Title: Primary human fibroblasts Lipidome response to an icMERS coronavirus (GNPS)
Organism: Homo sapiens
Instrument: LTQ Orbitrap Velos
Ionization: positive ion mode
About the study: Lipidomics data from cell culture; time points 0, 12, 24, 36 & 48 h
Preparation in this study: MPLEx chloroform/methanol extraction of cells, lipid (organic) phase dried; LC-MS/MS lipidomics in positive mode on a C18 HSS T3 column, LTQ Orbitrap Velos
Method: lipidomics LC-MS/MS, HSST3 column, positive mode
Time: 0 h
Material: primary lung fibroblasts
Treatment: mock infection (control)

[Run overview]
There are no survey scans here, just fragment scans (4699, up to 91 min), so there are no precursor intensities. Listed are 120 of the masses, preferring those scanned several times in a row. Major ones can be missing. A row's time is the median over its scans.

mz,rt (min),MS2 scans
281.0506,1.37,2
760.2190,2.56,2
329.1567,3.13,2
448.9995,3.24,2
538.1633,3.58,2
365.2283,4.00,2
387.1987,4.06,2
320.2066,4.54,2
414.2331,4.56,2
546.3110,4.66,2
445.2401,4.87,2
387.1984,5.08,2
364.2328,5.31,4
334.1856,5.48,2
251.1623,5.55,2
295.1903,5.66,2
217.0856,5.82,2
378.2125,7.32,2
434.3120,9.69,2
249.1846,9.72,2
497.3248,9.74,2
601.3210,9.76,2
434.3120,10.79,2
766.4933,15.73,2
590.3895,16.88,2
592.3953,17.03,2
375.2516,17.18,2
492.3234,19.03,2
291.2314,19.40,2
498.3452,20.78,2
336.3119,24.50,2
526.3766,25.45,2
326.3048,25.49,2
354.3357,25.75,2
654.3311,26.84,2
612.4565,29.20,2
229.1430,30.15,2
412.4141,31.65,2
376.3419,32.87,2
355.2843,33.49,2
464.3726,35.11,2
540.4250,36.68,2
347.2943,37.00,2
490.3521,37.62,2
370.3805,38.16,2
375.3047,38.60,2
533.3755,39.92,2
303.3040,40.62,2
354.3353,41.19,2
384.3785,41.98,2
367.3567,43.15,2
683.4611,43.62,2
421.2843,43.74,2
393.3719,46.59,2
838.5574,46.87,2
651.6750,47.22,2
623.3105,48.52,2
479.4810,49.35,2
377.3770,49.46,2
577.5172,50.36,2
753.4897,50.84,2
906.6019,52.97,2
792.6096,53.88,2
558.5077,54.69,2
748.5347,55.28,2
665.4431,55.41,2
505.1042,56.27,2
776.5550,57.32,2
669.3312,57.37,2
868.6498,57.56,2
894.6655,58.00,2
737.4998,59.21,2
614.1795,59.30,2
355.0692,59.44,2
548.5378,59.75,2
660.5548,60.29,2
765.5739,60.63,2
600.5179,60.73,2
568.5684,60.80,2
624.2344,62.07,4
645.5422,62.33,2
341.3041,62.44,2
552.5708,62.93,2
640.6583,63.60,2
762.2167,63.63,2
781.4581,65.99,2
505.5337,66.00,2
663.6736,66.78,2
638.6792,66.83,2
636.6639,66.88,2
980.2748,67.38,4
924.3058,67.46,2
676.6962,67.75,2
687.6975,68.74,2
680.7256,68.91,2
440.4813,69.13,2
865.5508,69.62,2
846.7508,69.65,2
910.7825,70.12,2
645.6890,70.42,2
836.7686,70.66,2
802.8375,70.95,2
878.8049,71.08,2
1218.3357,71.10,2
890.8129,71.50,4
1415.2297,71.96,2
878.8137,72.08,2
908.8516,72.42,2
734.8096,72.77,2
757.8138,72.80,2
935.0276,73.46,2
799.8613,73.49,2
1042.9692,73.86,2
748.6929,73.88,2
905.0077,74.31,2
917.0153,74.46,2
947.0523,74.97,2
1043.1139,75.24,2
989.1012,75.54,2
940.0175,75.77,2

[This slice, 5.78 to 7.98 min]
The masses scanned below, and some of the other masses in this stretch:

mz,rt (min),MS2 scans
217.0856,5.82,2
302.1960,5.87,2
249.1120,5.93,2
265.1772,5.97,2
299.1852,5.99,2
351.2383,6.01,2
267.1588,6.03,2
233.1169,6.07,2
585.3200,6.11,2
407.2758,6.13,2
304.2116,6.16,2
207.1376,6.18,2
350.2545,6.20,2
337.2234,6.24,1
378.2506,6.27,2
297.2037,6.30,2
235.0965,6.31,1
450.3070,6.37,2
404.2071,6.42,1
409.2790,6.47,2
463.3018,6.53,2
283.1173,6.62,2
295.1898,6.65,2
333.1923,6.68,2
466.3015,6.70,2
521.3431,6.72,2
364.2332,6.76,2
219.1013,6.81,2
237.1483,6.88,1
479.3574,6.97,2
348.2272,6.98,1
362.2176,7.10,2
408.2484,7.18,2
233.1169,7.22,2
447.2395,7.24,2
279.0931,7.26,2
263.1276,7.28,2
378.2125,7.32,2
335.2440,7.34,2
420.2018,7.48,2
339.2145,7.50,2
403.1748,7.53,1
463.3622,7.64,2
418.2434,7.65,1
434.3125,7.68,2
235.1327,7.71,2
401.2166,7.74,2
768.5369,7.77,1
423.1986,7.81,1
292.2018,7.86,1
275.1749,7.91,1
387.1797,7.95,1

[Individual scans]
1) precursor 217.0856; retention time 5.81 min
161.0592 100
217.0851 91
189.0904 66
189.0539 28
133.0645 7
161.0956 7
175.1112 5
The ion is C13H13O3+. (p = 1.00).
Assigned peaks: m/z 133.0645 C9H9O+; m/z 161.0592 C10H9O2+; m/z 161.0956 C11H13O+; m/z 189.0539 C11H9O3+; m/z 189.0904 C12H13O2+; m/z 217.0851 C13H13O3+ (precursor)

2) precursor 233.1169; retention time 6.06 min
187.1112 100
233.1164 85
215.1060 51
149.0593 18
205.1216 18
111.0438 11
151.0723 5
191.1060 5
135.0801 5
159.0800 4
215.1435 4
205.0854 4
Likely formula C14H16O3 ([M+H]+, ion C14H17O3+). (p = 0.70).
Assigned peaks: m/z 111.0438 C6H7O2+; m/z 135.0801 C9H11O+; m/z 149.0593 C9H9O2+; m/z 159.0800 C11H11O+; m/z 187.1112 C13H15O+; m/z 191.1060 C12H15O2+; m/z 205.1216 C13H17O2+; m/z 215.1060 C14H15O2+; m/z 233.1164 C14H17O3+ (precursor)

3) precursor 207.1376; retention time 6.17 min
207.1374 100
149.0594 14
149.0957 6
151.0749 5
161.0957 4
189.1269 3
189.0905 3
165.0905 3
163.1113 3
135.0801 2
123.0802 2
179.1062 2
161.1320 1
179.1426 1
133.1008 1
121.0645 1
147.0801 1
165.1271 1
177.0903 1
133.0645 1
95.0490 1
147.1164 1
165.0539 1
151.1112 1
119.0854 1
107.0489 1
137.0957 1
The ion is C13H19O2+. (p = 1.00).
Assigned peaks: m/z 95.0490 C6H7O+; m/z 119.0854 C9H11+; m/z 121.0645 C8H9O+; m/z 123.0802 C8H11O+; m/z 133.0645 C9H9O+; m/z 133.1008 C10H13+; m/z 135.0801 C9H11O+; m/z 147.0801 C10H11O+; m/z 147.1164 C11H15+; m/z 149.0594 C9H9O2+; m/z 149.0957 C10H13O+; m/z 151.0749 C9H11O2+; m/z 151.1112 C10H15O+; m/z 161.0957 C11H13O+; m/z 161.1320 C12H17+; m/z 163.1113 C11H15O+; m/z 165.0905 C10H13O2+; m/z 165.1271 C11H17O+; m/z 177.0903 C11H13O2+; m/z 179.1062 C11H15O2+; m/z 179.1426 C12H19O+; m/z 189.1269 C13H17O+; m/z 207.1374 C13H19O2+ (precursor)

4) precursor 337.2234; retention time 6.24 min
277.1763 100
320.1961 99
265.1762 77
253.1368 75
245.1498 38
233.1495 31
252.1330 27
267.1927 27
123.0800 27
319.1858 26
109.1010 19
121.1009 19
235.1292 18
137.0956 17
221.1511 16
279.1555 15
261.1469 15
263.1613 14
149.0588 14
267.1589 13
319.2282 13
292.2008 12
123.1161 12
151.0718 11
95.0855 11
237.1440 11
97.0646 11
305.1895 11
Best formula C17H28N4O3 as [M+H]+; not identified further.
Assigned peaks: m/z 95.0855 C7H11+; m/z 97.0646 C6H9O+; m/z 109.1010 C8H13+; m/z 121.1009 C9H13+; m/z 123.0800 C8H11O+; m/z 123.1161 C9H15+; m/z 137.0956 C9H13O+; m/z 149.0588 C9H9O2+; m/z 221.1511 C12H19N3O+•; m/z 252.1330 C12H18N3O3+; m/z 263.1613 C14H21N3O2+•; m/z 265.1762 C14H23N3O2+•; m/z 267.1589 C16H19N4+; m/z 267.1927 C14H25N3O2+•; m/z 277.1763 C15H23N3O2+•; m/z 279.1555 C14H21N3O3+•; m/z 292.2008 C16H26N3O2+; m/z 320.1961 C17H26N3O3+

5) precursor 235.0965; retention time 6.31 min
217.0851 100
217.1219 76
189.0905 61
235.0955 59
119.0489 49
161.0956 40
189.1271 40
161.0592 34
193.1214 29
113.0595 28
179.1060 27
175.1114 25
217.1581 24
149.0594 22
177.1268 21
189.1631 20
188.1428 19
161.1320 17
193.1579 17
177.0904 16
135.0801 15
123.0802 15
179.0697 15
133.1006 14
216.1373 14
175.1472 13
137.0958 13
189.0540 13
Likely formula C13H14O4 ([M+H]+, ion C13H15O4+). (p = 0.95).
Assigned peaks: m/z 113.0595 C6H9O2+; m/z 119.0489 C8H7O+; m/z 123.0802 C8H11O+; m/z 133.1006 C10H13+; m/z 135.0801 C9H11O+; m/z 137.0958 C9H13O+; m/z 149.0594 C9H9O2+; m/z 161.0592 C10H9O2+; m/z 161.0956 C11H13O+; m/z 177.0904 C11H13O2+; m/z 179.0697 C10H11O3+; m/z 179.1060 C11H15O2+; m/z 189.0540 C11H9O3+; m/z 189.0905 C12H13O2+; m/z 217.0851 C13H13O3+; m/z 235.0955 C13H15O4+ (precursor)

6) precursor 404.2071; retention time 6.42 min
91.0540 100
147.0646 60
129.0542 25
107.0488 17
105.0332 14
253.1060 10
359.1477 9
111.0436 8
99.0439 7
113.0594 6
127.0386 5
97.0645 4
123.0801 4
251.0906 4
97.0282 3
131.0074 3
The ion is C22H30NO6+. (p = 0.94).
Assigned peaks: m/z 91.0540 C7H7+; m/z 97.0645 C6H9O+; m/z 99.0439 C5H7O2+; m/z 105.0332 C7H5O+; m/z 107.0488 C7H7O+; m/z 111.0436 C6H7O2+; m/z 113.0594 C6H9O2+; m/z 123.0801 C8H11O+; m/z 127.0386 C6H7O3+; m/z 129.0542 C6H9O3+; m/z 147.0646 C6H11O4+; m/z 253.1060 C13H17O5+; m/z 359.1477 C20H23O6+

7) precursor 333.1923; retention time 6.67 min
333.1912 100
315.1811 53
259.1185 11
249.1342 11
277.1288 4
Likely formula C17H24N4O3 ([M+H]+, ion C17H25N4O3+). (p = 0.99).
Assigned peaks: m/z 249.1342 C12H17N4O2+; m/z 259.1185 C13H15N4O2+; m/z 277.1288 C13H17N4O3+; m/z 315.1811 C17H23N4O2+; m/z 333.1912 C17H25N4O3+ (precursor)
Ranked candidates for C17H24N4O3 [M+H]+: CN(C)c1cc2c(cc1NC(=O)C(C)(C)C)n(C)c(=O)c(=O)n2C, p=0.13; CC(C)c1cnc2c(c1NC(=O)C(C)(C)C)c(=O)n(C)c(=O)n2C, p=0.07; CCCc1cnc2c(c1NC(=O)C(C)(C)C)c(=O)n(C)c(=O)n2C, p=0.05; not listed, p=0.75

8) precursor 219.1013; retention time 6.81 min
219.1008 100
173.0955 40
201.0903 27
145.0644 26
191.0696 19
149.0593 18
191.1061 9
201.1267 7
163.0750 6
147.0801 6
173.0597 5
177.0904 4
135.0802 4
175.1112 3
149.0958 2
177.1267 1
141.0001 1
The ion is C13H15O3+. (p = 1.00).
Assigned peaks: m/z 135.0802 C9H11O+; m/z 145.0644 C10H9O+; m/z 147.0801 C10H11O+; m/z 149.0593 C9H9O2+; m/z 149.0958 C10H13O+; m/z 163.0750 C10H11O2+; m/z 173.0597 C11H9O2+; m/z 173.0955 C12H13O+; m/z 175.1112 C12H15O+; m/z 177.0904 C11H13O2+; m/z 191.0696 C11H11O3+; m/z 191.1061 C12H15O2+; m/z 201.0903 C13H13O2+; m/z 219.1008 C13H15O3+ (precursor)

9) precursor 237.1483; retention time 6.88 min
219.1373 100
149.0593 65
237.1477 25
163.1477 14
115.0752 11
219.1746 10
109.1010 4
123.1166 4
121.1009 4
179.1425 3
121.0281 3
The ion is C14H21O3+. (p = 1.00). Class: Organooxygen compounds.
Assigned peaks: m/z 109.1010 C8H13+; m/z 115.0752 C6H11O2+; m/z 149.0593 C9H9O2+; m/z 163.1477 C12H19+; m/z 219.1373 C14H19O2+; m/z 237.1477 C14H21O3+ (precursor)

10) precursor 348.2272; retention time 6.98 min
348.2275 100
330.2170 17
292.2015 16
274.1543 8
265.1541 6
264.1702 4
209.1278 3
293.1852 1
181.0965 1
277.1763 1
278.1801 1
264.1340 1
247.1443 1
Level 4: C19H29N3O3 | [M+H]+.
Assigned peaks: m/z 181.0965 C9H13N2O2+; m/z 209.1278 C11H17N2O2+; m/z 247.1443 C14H19N2O2+; m/z 264.1340 C13H18N3O3+; m/z 264.1702 C14H22N3O2+; m/z 265.1541 C14H21N2O3+; m/z 274.1543 C15H20N3O2+; m/z 292.2015 C16H26N3O2+; m/z 293.1852 C16H25N2O3+; m/z 330.2170 C19H28N3O2+; m/z 348.2275 C19H30N3O3+ (precursor)

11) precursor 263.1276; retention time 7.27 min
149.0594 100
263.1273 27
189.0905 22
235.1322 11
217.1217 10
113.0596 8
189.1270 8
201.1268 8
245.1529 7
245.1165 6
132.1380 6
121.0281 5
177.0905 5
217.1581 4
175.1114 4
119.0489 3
The ion is C15H19O4+. (p = 1.00).
Assigned peaks: m/z 113.0596 C6H9O2+; m/z 121.0281 C7H5O2+; m/z 149.0594 C9H9O2+; m/z 177.0905 C11H13O2+; m/z 189.0905 C12H13O2+; m/z 189.1270 C13H17O+; m/z 201.1268 C14H17O+; m/z 217.1217 C14H17O2+; m/z 235.1322 C14H19O3+; m/z 245.1165 C15H17O3+; m/z 263.1273 C15H19O4+ (precursor)

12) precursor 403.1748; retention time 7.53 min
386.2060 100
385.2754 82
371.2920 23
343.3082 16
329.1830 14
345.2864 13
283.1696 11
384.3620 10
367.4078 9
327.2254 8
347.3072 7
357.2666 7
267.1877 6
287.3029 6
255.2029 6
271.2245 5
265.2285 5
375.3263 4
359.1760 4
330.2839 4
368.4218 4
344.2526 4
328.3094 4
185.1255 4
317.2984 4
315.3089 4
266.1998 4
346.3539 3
Tentative composition C22H27O7+.

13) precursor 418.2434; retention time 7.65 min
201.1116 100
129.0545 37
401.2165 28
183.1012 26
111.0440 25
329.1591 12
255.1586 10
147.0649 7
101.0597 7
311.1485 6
The ion is C20H36NO8+. (p = 1.00).
Assigned peaks: m/z 101.0597 C5H9O2+; m/z 111.0440 C6H7O2+; m/z 129.0545 C6H9O3+; m/z 147.0649 C6H11O4+; m/z 183.1012 C10H15O3+; m/z 201.1116 C10H17O4+; m/z 255.1586 C14H23O4+; m/z 329.1591 C16H25O7+; m/z 401.2165 C20H33O8+

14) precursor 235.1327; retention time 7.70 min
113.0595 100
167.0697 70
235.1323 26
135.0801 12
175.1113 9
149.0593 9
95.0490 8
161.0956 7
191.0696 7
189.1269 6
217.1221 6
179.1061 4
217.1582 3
The ion is C14H19O3+. (p = 0.99).
Assigned peaks: m/z 95.0490 C6H7O+; m/z 113.0595 C6H9O2+; m/z 135.0801 C9H11O+; m/z 149.0593 C9H9O2+; m/z 161.0956 C11H13O+; m/z 167.0697 C9H11O3+; m/z 175.1113 C12H15O+; m/z 179.1061 C11H15O2+; m/z 189.1269 C13H17O+; m/z 191.0696 C11H11O3+; m/z 217.1221 C14H17O2+; m/z 235.1323 C14H19O3+ (precursor)

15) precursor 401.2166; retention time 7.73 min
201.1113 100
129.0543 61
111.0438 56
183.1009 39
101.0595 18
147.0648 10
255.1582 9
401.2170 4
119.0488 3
The ion is C20H33O8+. (p = 1.00). Class: Carboxylic acids and derivatives.
Assigned peaks: m/z 101.0595 C5H9O2+; m/z 111.0438 C6H7O2+; m/z 129.0543 C6H9O3+; m/z 147.0648 C6H11O4+; m/z 183.1009 C10H15O3+; m/z 201.1113 C10H17O4+; m/z 255.1582 C14H23O4+; m/z 401.2170 C20H33O8+ (precursor)

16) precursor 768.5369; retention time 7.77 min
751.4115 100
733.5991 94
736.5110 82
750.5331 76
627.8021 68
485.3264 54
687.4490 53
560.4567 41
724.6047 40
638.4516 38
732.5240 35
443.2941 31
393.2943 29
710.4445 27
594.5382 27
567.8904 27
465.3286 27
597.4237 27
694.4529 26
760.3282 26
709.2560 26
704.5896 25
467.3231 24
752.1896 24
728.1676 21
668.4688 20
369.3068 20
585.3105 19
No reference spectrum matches. No confident formula. Precursor loses CH4O to 736.5110.

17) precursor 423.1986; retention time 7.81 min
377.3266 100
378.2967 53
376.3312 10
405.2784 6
Tentative composition C20H32NaO8+. This ion alone may not settle the call. Some main peaks are unassigned, so the spectrum may be mixed.

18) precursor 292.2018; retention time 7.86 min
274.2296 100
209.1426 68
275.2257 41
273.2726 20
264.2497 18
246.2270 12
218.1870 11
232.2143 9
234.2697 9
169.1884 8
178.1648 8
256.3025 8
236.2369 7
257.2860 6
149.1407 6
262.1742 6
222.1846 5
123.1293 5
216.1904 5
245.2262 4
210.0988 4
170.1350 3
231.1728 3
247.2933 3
Tentative composition C16H26N3O2+. A better scan would help confirm this.

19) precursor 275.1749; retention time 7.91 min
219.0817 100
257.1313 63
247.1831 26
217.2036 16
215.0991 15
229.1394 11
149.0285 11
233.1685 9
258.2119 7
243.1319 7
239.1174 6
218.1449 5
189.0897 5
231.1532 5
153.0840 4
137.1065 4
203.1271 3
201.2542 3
Tentative composition C16H23N2O2+. This ion alone may not settle the call.

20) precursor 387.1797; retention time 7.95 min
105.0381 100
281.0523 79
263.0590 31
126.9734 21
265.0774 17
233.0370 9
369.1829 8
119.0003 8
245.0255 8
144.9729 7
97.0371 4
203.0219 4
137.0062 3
Tentative composition C22H27O6+. Some main peaks are unassigned, so the spectrum may be mixed.

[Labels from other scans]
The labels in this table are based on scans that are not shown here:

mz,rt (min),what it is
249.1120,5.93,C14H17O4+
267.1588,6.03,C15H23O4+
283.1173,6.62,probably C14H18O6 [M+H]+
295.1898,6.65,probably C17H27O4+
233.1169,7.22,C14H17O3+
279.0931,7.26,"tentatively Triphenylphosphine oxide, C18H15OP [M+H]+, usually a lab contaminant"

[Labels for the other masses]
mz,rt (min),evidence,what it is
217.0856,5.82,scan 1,C13H13O3+
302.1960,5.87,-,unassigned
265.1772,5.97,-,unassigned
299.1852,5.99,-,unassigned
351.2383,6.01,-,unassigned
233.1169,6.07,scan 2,probably C14H16O3 [M+H]+
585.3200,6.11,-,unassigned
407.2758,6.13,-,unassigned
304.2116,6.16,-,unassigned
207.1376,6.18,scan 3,C13H19O2+
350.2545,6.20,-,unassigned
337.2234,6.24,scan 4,probably C17H28N4O3 [M+H]+
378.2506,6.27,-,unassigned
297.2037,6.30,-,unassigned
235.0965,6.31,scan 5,probably C13H14O4 [M+H]+
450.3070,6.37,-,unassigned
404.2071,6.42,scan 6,C22H30NO6+
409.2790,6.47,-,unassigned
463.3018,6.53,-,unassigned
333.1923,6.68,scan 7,probably C17H24N4O3 [M+H]+
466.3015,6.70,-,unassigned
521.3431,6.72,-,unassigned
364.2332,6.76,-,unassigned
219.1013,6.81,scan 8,C13H15O3+
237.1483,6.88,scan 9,C14H21O3+
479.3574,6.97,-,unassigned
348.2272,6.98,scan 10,probably C19H29N3O3 [M+H]+
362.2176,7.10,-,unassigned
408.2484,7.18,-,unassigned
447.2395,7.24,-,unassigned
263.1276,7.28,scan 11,C15H19O4+
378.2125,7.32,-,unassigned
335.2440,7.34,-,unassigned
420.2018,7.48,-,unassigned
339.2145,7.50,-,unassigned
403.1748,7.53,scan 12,tentatively C22H27O7+
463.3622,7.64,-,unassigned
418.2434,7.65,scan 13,C20H36NO8+
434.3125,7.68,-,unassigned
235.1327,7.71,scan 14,C14H19O3+
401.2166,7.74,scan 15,C20H33O8+
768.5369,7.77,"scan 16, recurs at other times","unassigned (perhaps background, or a peak's tail)"
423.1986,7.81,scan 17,tentatively C20H32NaO8+ (the spectrum may be mixed)
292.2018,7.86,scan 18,tentatively C16H26N3O2+
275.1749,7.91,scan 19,tentatively C16H23N2O2+
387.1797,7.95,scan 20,tentatively C22H27O6+ (the spectrum may be mixed)